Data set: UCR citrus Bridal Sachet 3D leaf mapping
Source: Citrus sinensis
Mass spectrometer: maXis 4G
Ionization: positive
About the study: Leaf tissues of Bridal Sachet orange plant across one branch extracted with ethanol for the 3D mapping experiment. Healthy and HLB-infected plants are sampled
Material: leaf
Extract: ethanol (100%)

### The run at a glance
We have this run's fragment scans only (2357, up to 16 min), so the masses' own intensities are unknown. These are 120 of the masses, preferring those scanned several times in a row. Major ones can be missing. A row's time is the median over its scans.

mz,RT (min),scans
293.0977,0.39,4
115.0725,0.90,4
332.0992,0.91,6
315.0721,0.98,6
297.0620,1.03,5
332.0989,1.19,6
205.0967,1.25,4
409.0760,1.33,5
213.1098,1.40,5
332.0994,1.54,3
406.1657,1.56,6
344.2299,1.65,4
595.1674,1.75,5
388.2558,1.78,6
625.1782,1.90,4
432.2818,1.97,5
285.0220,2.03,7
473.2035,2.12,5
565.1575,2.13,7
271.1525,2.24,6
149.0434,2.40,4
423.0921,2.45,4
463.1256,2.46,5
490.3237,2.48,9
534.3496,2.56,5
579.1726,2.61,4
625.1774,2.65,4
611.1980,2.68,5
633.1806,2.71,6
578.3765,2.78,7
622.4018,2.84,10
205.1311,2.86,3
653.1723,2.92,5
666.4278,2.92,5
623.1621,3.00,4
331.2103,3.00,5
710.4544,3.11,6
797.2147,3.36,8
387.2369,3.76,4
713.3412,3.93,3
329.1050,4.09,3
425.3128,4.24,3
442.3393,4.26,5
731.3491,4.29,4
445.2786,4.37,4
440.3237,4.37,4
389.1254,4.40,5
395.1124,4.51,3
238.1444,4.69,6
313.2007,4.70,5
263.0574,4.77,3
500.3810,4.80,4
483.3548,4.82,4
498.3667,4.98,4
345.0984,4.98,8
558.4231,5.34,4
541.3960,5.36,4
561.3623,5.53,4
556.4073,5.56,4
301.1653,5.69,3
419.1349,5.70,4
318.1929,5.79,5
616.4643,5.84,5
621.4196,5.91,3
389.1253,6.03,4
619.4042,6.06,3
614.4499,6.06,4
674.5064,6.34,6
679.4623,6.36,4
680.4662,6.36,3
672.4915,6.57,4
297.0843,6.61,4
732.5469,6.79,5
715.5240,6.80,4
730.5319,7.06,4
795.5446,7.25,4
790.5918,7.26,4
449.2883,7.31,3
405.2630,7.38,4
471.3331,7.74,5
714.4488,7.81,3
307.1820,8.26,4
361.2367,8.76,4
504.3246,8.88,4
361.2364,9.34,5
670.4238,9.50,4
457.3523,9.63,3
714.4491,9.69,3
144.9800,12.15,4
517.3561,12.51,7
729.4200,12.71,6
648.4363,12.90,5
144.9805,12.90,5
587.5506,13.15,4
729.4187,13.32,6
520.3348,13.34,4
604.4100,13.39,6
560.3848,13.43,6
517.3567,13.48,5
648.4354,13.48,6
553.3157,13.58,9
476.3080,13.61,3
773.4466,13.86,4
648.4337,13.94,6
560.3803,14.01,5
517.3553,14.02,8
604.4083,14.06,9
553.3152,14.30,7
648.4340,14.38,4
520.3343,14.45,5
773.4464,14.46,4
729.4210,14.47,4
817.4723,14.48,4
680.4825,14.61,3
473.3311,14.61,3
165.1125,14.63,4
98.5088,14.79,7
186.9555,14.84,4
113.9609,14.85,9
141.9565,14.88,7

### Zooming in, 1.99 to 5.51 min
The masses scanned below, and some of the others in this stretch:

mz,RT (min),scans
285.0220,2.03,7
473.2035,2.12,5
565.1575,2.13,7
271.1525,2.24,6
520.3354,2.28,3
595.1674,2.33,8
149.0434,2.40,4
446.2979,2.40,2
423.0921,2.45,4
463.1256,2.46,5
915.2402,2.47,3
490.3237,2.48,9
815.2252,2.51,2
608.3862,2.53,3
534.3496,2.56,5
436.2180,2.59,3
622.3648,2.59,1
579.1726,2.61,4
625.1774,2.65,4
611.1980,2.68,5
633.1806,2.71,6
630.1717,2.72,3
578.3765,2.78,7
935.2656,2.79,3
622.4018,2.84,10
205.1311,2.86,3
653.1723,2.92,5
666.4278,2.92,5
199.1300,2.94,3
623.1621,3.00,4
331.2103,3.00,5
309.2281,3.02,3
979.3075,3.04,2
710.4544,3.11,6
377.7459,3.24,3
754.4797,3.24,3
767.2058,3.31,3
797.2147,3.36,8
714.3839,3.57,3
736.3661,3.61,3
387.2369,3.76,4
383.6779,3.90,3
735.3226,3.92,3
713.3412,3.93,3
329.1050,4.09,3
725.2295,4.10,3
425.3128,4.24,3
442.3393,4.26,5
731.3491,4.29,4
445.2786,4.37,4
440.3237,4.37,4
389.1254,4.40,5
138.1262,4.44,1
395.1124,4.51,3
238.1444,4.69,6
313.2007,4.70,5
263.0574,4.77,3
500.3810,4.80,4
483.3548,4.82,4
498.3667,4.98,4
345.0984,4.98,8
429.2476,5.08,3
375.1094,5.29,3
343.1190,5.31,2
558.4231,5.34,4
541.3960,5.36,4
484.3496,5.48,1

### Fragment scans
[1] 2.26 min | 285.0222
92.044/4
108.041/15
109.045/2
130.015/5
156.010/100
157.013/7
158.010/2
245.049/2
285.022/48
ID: [M+H]+ of C10H9ClN4O2S: Sulfachloropyridazine, Nc1ccc(S(=O)(=O)Nc2ccc(Cl)nn2)cc1.
Peak assignments: 285.022 = C10H10ClN4O2S+ (precursor); 156.010 = C6H6NO2S+ (loss of C4H4ClN3); 130.015 = C4H5ClN3+ (loss of C6H5NO2S)
Structure candidates for C10H9ClN4O2S [M+H]+, most likely first: Sulfachloropyridazine, Nc1ccc(S(=O)(=O)Nc2ccc(Cl)nn2)cc1 91%; Sulfaclozine, Nc1ccc(S(=O)(=O)Nc2cncc(Cl)n2)cc1 4%; not listed 5%

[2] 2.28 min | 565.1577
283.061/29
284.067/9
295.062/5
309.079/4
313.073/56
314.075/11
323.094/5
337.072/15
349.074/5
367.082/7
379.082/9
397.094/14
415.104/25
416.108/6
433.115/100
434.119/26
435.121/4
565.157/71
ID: Composition C26H29O14+; not identified further. Likely class: Flavonoids.
Peak assignments: 565.157 = C26H29O14+ (precursor); 433.115 = C21H21O10+ (loss of C5H8O4); 379.082 = C14H19O12+ (loss of C12H10O2); 349.074 = C13H17O11+; 323.094 = C12H19O10+; 309.079 = C11H17O10+; 295.062 = C10H15O10+; 283.061 = C16H11O5+

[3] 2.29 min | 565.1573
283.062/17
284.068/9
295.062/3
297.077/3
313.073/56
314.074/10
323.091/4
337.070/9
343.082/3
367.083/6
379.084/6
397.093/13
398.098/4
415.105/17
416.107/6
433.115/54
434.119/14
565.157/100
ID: Composition C26H29O14+; not identified further. Likely class: Flavonoids.
Peak assignments: 565.157 = C26H29O14+ (precursor); 433.115 = C21H21O10+ (loss of C5H8O4); 415.105 = C14H23O14+ (loss of C12H6); 379.084 = C14H19O12+ (loss of C12H10O2); 343.082 = C18H15O7+; 337.070 = C19H13O6+; 323.091 = C19H15O5+; 313.073 = C10H17O11+; 297.077 = C17H13O5+; 295.062 = C10H15O10+

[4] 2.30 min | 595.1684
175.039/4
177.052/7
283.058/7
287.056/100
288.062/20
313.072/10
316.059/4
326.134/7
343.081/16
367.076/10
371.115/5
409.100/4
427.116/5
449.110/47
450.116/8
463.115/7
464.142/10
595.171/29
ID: Composition C27H31O15+; not identified further. Likely class: Flavonoids.
Peak assignments: 449.110 = C21H21O11+ (loss of C6H10O4); 427.116 = C26H19O6+; 409.100 = C15H21O13+ (loss of C12H10O2); 371.115 = C13H23O12+; 367.076 = C20H15O7+; 343.081 = C18H15O7+; 313.072 = C17H13O6+; 287.056 = C15H11O6+; 283.058 = C16H11O5+; 175.039 = C10H7O3+

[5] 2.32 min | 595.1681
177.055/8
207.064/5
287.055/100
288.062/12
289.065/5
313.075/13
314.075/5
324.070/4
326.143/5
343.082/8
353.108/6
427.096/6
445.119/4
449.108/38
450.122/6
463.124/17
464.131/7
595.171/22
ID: Composition C27H31O15+; not identified further.
Peak assignments: 463.124 = C22H23O11+ (loss of C5H8O4); 449.108 = C21H21O11+ (loss of C6H10O4); 445.119 = C15H25O15+ (loss of C12H6); 353.108 = C13H21O11+; 343.082 = C18H15O7+; 313.075 = C10H17O11+; 287.055 = C15H11O6+; 207.064 = C11H11O4+; 177.055 = C10H9O3+

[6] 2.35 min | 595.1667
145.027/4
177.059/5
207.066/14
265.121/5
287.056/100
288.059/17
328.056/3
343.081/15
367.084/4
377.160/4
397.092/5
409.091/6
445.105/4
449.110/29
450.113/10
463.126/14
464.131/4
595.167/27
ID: Tentative: kaempferol-3-O-rutinoside (C27H30O15, [M+H]+), CC1OC(OCC2OC(Oc3c(-c4ccc(O)cc4)oc4cc(O)cc(O)c4c3=O)C(O)C(O)C2O)C(O)C(O)C1O, or a close isomer. Ambiguous: Luteolin 7-rutinoside (CC1OC(OCC2OC(Oc3cc(O)c4c(=O)cc(-c5ccc(O)c(O)c5)oc4c3)C(O)C(O)C2O)C(O)C(O)C1O) fits too.
Peak assignments: 595.167 = C27H31O15+ (precursor); 463.126 = C22H23O11+ (loss of C5H8O4); 449.110 = C21H21O11+ (loss of C6H10O4); 287.056 = C15H11O6+

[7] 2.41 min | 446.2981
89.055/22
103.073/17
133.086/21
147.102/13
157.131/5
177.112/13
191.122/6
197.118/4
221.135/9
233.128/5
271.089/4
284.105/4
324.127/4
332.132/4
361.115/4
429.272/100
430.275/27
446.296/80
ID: Likely formula C19H40O10 ([M+NH4]+, ion C19H44NO10+). Likely class: Organooxygen compounds.
Peak assignments: 446.296 = C19H44NO10+ (precursor); 429.272 = C19H41O10+ (loss of NH3); 197.118 = C11H17O3+; 177.112 = C8H17O4+; 147.102 = C7H15O3+; 133.086 = C6H13O3+; 103.073 = C5H11O2+
Structure candidates for C19H40O10 [M+NH4]+, most likely first: CC(O)COCCOCCOCCOCCOCCOCCOCCOCCO 24%; nonaethylene glycol monomethyl ether, COCCOCCOCCOCCOCCOCCOCCOCCOCCO 9%; OCCCOCCOCCOCCOCCOCCOCCOCCOCCO (in silico) 5%; not listed 62%

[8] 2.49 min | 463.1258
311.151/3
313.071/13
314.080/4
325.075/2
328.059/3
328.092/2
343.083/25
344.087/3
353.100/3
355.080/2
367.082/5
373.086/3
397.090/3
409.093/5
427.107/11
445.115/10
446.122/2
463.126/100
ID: Composition C22H23O11+; not identified further.
Peak assignments: 463.126 = C22H23O11+ (precursor); 445.115 = C22H21O10+ (loss of H2O); 409.093 = C22H17O8+ (loss of 3 H2O); 397.090 = C21H17O8+; 367.082 = C20H15O7+; 355.080 = C19H15O7+ (loss of C3H8O4); 353.100 = C20H17O6+ (loss of C2H6O5); 343.083 = C18H15O7+ (loss of C4H8O4); 325.075 = C11H17O11+ (loss of C11H6); 313.071 = C17H13O6+ (loss of C5H10O5)

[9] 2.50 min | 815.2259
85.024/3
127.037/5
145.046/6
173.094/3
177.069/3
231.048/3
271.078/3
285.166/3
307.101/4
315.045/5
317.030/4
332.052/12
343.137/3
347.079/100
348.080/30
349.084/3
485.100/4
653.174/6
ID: Likely formula C35H42O22 ([M+H]+, ion C35H43O22+).
Peak assignments: 347.079 = C10H19O13+
Structure candidates for C35H42O22 [M+H]+, most likely first: COc1cc(-c2oc3c(OC)c(O)cc(O)c3c(=O)c2OC2OC(COC(=O)CC(C)(O)CC(=O)OC3OC(CO)C(O)C(O)C3O)C(O)C(O)C2O)ccc1O 16%; not listed 84%

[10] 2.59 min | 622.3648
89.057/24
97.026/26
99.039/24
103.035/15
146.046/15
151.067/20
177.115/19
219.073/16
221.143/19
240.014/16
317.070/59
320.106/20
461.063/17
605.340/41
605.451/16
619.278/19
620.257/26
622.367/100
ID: Mass differences fit NH3 to 605.340.

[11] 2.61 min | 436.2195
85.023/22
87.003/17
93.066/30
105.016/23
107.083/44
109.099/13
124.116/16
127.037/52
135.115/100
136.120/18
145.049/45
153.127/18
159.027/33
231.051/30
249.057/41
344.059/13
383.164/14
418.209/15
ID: Likely formula C19H30O10 ([M+NH4]+, ion C19H34NO10+). Likely class: Prenol lipids.
Peak assignments: 418.209 = C19H32NO9+ (loss of H2O); 249.057 = C9H13O8+ (loss of C10H21NO2); 231.051 = C9H11O7+; 159.027 = C6H7O5+; 153.127 = C10H17O+; 145.049 = C6H9O4+; 135.115 = C10H15+; 127.037 = C6H7O3+
Structure candidates for C19H30O10 [M+NH4]+, most likely first: CC(C)C1=CC(OC2OC(COC(=O)CC(=O)O)C(O)C(O)C2O)C(C)(O)CC1 15%; CC(C)C1=C(OC2OC(COC(=O)CC(=O)O)C(O)C(O)C2O)CC(C)(O)CC1 6%; not listed 79%

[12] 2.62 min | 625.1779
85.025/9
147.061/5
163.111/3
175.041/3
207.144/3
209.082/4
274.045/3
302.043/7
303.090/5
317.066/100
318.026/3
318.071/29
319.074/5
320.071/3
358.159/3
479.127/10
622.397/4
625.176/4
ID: Composition C28H33O16+; not identified further. Likely class: Flavonoids.
Peak assignments: 625.176 = C28H33O16+ (precursor); 317.066 = C16H13O7+; 303.090 = C9H19O11+

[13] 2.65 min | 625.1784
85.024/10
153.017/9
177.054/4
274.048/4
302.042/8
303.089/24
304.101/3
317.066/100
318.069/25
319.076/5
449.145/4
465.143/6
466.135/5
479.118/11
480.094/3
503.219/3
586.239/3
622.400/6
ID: Composition C28H33O16+; not identified further. Likely class: Flavonoids.
Peak assignments: 479.118 = C22H23O12+ (loss of C6H10O4); 449.145 = C22H25O10+ (loss of C6H8O6); 317.066 = C16H13O7+; 303.089 = C9H19O11+; 153.017 = C7H5O4+

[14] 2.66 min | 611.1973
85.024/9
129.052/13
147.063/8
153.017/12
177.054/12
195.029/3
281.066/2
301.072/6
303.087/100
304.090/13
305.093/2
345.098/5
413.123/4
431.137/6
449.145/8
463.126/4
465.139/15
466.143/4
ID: Level 3: C28H34O15 | [M+H]+ | Hesperidin or isomer | COc1ccc(C2CC(=O)c3c(O)cc(OC4OC(COC5OC(C)C(O)C(O)C5O)C(O)C(O)C4O)cc3O2)cc1O The spectrum does not separate it from 7-[(2-O-alpha-L-Rhamnopyranosyl-beta-D-glucopyranosyl)oxy]-4',5-dihydroxy-3'-methoxyflavanone (COc1cc(C2CC(=O)c3c(O)cc(OC4OC(CO)C(O)C(O)C4OC4OC(C)C(O)C(O)C4O)cc3O2)ccc1O). Compound class: Phenylpropanoids and polyketides / Flavonoids.
Peak assignments: 465.139 = C22H25O11+ (loss of C6H10O4); 449.145 = C22H25O10+ (loss of C6H10O5); 431.137 = C15H27O14+ (loss of C13H8O); 345.098 = C18H17O7+; 303.087 = C16H15O6+; 195.029 = C9H7O5+; 177.054 = C10H9O3+; 153.017 = C7H5O4+

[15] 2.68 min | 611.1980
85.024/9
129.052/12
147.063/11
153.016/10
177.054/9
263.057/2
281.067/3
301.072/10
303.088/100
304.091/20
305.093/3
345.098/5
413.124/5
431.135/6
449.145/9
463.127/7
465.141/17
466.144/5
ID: Neutral formula C28H34O15 ([M+H]+); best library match Hesperidin, SMILES COc1ccc(C2CC(=O)c3c(O)cc(OC4OC(COC5OC(C)C(O)C(O)C5O)C(O)C(O)C4O)cc3O2)cc1O. Ambiguous: 7-[(2-O-alpha-L-Rhamnopyranosyl-beta-D-glucopyranosyl)oxy]-4',5-dihydroxy-3'-methoxyflavanone (COc1cc(C2CC(=O)c3c(O)cc(OC4OC(CO)C(O)C(O)C4OC4OC(C)C(O)C(O)C4O)cc3O2)ccc1O) fits too.
Peak assignments: 465.141 = C22H25O11+ (loss of C6H10O4); 449.145 = C22H25O10+ (loss of C6H10O5); 431.135 = C22H23O9+ (loss of C6H12O6); 345.098 = C18H17O7+; 303.088 = C16H15O6+; 263.057 = C13H11O6+; 177.054 = C10H9O3+; 153.016 = C7H5O4+; 147.063 = C6H11O4+

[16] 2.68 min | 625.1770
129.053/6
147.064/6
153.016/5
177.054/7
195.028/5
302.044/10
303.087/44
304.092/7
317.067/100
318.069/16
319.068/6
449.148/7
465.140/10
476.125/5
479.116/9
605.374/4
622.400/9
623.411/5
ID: Composition C28H33O16+; not identified further. Likely class: Flavonoids.
Peak assignments: 479.116 = C22H23O12+ (loss of C6H10O4); 317.067 = C16H13O7+; 303.087 = C16H15O6+; 195.028 = C9H7O5+; 177.054 = C10H9O3+; 147.064 = C6H11O4+; 129.053 = C6H9O3+

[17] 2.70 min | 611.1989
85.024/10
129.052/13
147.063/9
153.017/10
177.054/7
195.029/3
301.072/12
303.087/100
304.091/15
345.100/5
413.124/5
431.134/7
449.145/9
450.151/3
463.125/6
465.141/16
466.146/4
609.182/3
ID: Formula C28H34O15, ion [M+H]+. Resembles Hesperidin (COc1ccc(C2CC(=O)c3c(O)cc(OC4OC(COC5OC(C)C(O)C(O)C5O)C(O)C(O)C4O)cc3O2)cc1O) but not peak for peak; possibly an isomer. The spectrum does not separate it from Neohesperidin (COc1ccc(C2CC(=O)c3c(O)cc(OC4OC(CO)C(O)C(O)C4OC4OC(C)C(O)C(O)C4O)cc3O2)cc1O).
Peak assignments: 465.141 = C22H25O11+ (loss of C6H10O4); 449.145 = C22H25O10+ (loss of C6H10O5); 431.134 = C22H23O9+ (loss of C6H12O6); 345.100 = C11H21O12+; 303.087 = C16H15O6+; 195.029 = C9H7O5+; 177.054 = C10H9O3+; 153.017 = C7H5O4+; 147.063 = C6H11O4+

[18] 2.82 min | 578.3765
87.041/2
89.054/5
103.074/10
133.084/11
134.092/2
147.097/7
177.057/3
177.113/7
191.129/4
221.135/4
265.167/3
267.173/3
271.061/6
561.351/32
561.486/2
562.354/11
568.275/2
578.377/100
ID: Likely formula C25H52O13 ([M+NH4]+, ion C25H56NO13+). Likely class: Organooxygen compounds.
Peak assignments: 578.377 = C25H56NO13+ (precursor); 561.351 = C25H53O13+ (loss of NH3); 267.173 = C19H23O+; 221.135 = C10H21O5+; 177.113 = C8H17O4+; 133.084 = C6H13O3+; 103.074 = C5H11O2+
Structure candidates for C25H52O13 [M+NH4]+, most likely first: COCCOCCOCCOCCOCCOCCOCCOCCOCCOCCOCCOCCO 53%; not listed 47%

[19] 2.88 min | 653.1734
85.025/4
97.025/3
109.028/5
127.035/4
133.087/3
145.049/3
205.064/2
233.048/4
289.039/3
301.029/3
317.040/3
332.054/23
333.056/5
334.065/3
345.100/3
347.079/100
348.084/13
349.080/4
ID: Composition C29H33O17+; not identified further.
Peak assignments: 347.079 = C10H19O13+; 109.028 = C6H5O2+

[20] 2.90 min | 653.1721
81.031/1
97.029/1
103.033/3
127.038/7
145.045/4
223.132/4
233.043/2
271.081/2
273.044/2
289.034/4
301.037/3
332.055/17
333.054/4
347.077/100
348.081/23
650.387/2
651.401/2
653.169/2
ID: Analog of Spinacetin 3-gentiobioside (COc1cc(-c2oc3cc(O)c(OC)c(O)c3c(=O)c2OC2OC(COC3OC(CO)C(O)C(O)C3O)C(O)C(O)C2O)ccc1O); mass difference -18.0106, -H2O. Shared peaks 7, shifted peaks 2. Ion formula C29H33O17+. The formula is firmer than the structure.
Peak assignments: 653.169 = C29H33O17+ (precursor); 347.077 = C17H15O8+; 289.034 = C14H9O7+; 273.044 = C7H13O11+; 127.038 = C6H7O3+; 97.029 = C5H5O2+

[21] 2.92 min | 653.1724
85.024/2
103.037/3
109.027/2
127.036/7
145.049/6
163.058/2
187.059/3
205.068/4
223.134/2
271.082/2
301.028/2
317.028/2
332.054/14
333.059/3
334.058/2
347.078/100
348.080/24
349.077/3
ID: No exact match. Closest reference: Spinacetin 3-gentiobioside, COc1cc(-c2oc3cc(O)c(OC)c(O)c3c(=O)c2OC2OC(COC3OC(CO)C(O)C(O)C3O)C(O)C(O)C2O)ccc1O ([M+H]+ 671.1818), shifted by -18.0106 (-H2O). 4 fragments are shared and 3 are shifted. That gives C29H33O17+. Treat the relationship as a lead only.
Peak assignments: 317.028 = C15H9O8+; 145.049 = C6H9O4+; 109.027 = C6H5O2+

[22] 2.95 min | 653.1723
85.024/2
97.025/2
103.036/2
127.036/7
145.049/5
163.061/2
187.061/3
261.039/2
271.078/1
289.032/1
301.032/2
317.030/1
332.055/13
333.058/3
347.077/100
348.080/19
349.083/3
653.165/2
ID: Level 3: related to the [M+H]+ ion of Spinacetin 3-gentiobioside, COc1cc(-c2oc3cc(O)c(OC)c(O)c3c(=O)c2OC2OC(COC3OC(CO)C(O)C(O)C3O)C(O)C(O)C2O)ccc1O, with -H2O (-18.0106 Da). 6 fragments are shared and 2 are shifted. That gives C29H33O17+. Likely change: water lost: an anhydro form, or an in-source dehydration ion of the same compound. The formula is firmer than the structure.
Peak assignments: 653.165 = C29H33O17+ (precursor); 317.030 = C15H9O8+; 289.032 = C14H9O7+; 261.039 = C13H9O6+; 163.061 = C6H11O5+; 145.049 = C6H9O4+

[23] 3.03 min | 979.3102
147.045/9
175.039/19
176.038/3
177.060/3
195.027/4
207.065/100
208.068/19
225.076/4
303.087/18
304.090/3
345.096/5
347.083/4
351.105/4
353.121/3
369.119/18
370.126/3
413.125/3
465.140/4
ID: Composition C45H55O24+; not identified further.
Peak assignments: 369.119 = C17H21O9+; 351.105 = C17H19O8+; 345.096 = C18H17O7+; 303.087 = C16H15O6+; 225.076 = C11H13O5+; 207.065 = C11H11O4+; 175.039 = C10H7O3+

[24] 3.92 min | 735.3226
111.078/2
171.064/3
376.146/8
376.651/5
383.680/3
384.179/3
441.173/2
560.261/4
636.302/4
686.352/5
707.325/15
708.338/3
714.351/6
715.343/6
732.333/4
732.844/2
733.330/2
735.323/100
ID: [M+Na]+ of C37H44N8O7; a weak lead is Citrusin II, CC1NC(=O)C2CCCN2C(=O)CNC(=O)CNC(=O)C(Cc2c[nH]c3ccccc23)NC(=O)C(Cc2ccccc2)NC(=O)C2CCCN2C1=O or something close to it. A better scan would help confirm this.
Peak assignments: 735.323 = C37H44N8NaO7+ (precursor); 707.325 = C36H44N8NaO6+ (loss of CO); 111.078 = C5H12NaO+

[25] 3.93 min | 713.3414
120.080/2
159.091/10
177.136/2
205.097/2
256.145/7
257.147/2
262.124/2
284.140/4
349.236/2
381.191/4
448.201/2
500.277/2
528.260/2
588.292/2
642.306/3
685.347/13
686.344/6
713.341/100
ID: Elutes with scan 24, and the two masses fit one molecule, C37H44N8O7, as [M+Na]+ there and [M+H]+ here. The ion is then C37H45N8O7+.
Peak assignments: 713.341 = C37H45N8O7+ (precursor); 685.347 = C36H45N8O6+ (loss of CO); 642.306 = C34H40N7O6+ (loss of C3H5NO); 205.097 = C11H13N2O2+; 159.091 = C10H11N2+; 120.080 = C8H10N+
Structure candidates for C37H44N8O7 [M+H]+, most likely first: CC1NC(=O)CNC(=O)CNC(=O)C(Cc2ccccc2)NC(=O)C(Cc2c[nH]c3ccccc23)NC(=O)C2CCCN2C(=O)C2CCCN2C1=O (in silico) 21%; not listed 79%

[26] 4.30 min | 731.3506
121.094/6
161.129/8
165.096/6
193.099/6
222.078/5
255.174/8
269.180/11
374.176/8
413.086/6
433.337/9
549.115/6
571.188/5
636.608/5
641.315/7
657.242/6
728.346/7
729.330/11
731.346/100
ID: Level 4: C38H44F2N8O5 | [M+H]+.
Peak assignments: 731.346 = C38H45F2N8O5+ (precursor); 571.188 = C30H25F2N6O4+ (loss of C8H20N2O); 161.129 = C7H17N2O2+

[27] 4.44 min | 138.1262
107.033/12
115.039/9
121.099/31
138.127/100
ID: Best ion formula, uncertain: C9H16N+. May be an in-source fragment.

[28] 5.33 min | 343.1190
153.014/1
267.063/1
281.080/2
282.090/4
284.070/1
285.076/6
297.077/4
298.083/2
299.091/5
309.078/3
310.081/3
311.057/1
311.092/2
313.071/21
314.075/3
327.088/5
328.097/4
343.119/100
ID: C19H18O6, seen as [M+H]+. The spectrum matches Scutellarein tetramethyl ether, COc1ccc(-c2cc(=O)c3c(OC)c(OC)c(OC)cc3o2)cc1 (MSI level 2).
Peak assignments: 343.119 = C19H19O6+ (precursor); 327.088 = C18H15O6+ (loss of CH4); 313.071 = C17H13O6+ (loss of C2H6); 311.092 = C18H15O5+ (loss of CH4O); 299.091 = C17H15O5+ (loss of C2H4O); 297.077 = C17H13O5+ (loss of C2H6O); 285.076 = C16H13O5+ (loss of C3H6O); 281.080 = C17H13O4+ (loss of C2H6O2); 267.063 = C16H11O4+ (loss of C3H8O2)

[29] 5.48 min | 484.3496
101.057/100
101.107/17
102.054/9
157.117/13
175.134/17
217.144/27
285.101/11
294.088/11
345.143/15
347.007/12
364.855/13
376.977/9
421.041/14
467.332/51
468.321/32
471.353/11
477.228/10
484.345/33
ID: Fragments with one fitting formula: 102.054 C4H8NO2+, 101.107 C5H13N2+.

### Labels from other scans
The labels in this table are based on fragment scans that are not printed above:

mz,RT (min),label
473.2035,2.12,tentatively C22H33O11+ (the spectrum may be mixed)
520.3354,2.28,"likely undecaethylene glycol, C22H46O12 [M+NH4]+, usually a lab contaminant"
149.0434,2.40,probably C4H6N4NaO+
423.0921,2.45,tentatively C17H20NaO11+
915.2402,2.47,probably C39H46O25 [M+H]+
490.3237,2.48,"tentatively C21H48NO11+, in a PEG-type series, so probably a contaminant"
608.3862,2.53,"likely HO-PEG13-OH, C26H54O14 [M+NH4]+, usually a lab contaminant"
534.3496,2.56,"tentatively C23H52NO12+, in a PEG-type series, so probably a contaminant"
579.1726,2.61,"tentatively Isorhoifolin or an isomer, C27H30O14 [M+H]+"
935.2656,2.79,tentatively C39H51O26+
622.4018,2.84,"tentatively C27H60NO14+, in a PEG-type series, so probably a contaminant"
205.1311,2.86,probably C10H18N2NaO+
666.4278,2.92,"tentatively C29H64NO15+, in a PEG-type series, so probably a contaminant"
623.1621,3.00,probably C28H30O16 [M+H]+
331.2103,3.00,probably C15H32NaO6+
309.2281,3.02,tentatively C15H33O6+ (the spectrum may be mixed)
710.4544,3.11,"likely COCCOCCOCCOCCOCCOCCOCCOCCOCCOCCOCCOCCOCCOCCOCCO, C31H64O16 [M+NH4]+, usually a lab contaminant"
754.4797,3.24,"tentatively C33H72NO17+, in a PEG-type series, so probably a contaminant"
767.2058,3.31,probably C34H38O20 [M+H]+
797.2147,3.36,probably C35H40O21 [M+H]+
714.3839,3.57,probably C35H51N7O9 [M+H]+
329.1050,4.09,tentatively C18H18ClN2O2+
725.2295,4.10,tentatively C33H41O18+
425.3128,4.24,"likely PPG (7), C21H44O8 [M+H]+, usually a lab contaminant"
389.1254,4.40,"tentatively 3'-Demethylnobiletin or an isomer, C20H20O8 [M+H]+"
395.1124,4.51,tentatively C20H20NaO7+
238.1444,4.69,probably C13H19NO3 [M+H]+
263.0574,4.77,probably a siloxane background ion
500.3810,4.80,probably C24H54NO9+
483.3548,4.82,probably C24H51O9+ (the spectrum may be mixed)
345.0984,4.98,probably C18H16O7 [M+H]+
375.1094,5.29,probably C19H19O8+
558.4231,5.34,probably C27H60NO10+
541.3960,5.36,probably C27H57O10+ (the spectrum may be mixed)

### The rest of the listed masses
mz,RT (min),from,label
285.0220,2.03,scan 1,"Sulfachloropyridazine, C10H9ClN4O2S [M+H]+, often an added standard"
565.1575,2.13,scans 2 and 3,C26H29O14+
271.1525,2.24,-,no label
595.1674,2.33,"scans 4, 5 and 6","tentatively kaempferol-3-O-rutinoside or an isomer, C27H30O15 [M+H]+"
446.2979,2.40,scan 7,"probably C19H40O10 [M+NH4]+, in a PEG-type series, so probably a contaminant"
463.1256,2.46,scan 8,C22H23O11+
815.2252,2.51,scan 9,probably C35H42O22 [M+H]+
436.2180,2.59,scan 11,probably C19H30O10 [M+NH4]+
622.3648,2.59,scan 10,no label
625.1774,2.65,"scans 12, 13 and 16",C28H33O16+
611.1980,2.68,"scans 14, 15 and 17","putatively Hesperidin or an isomer, C28H34O15 [M+H]+"
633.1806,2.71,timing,probably [M+Na]+ of the molecule that gives 611.1980 (putatively Hesperidin or an isomer)
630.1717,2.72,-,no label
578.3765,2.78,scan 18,"probably C25H52O13 [M+NH4]+, in a PEG-type series, so probably a contaminant"
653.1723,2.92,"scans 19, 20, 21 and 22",C29H33O17+
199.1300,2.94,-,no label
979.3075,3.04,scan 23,C45H55O24+
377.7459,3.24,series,"likely a PEG-type polymer or detergent, in a series 44.026 Da apart in neutral mass"
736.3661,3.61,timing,probably [M+Na]+ of the molecule that gives 714.3839 (C35H51N7O9)
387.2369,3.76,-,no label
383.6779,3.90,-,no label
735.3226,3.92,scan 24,"tentatively Citrusin II or an isomer, C37H44N8O7 [M+Na]+"
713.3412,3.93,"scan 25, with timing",probably [M+H]+ of the molecule that gives 735.3226 (tentatively Citrusin II or an isomer)
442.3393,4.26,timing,"probably [M+NH4]+ of the molecule that gives 425.3128 (likely PPG (7)), usually a lab contaminant"
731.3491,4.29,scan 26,probably C38H44F2N8O5 [M+H]+
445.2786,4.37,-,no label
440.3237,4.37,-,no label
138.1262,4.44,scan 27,tentatively C9H16N+
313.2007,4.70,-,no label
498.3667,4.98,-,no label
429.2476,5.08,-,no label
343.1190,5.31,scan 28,"putatively Scutellarein tetramethyl ether, C19H18O6 [M+H]+"
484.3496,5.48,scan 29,no label

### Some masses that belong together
- At 2.68 min, 2 masses probably come from one molecule, putatively Hesperidin or an isomer (C28H34O15): 611.1980 [M+H]+ and 633.1806 [M+Na]+.
- At 3.57 min, 2 masses probably come from one molecule, C35H51N7O9: 714.3839 [M+H]+ and 736.3661 [M+Na]+.
- At 3.92 min, 2 masses probably come from one molecule, tentatively Citrusin II or an isomer (C37H44N8O7): 735.3226 [M+Na]+ and 713.3412 [M+H]+.
- At 4.24 min, 2 masses probably come from one molecule, likely PPG (7) (C21H44O8), usually a lab contaminant: 425.3128 [M+H]+ and 442.3393 [M+NH4]+.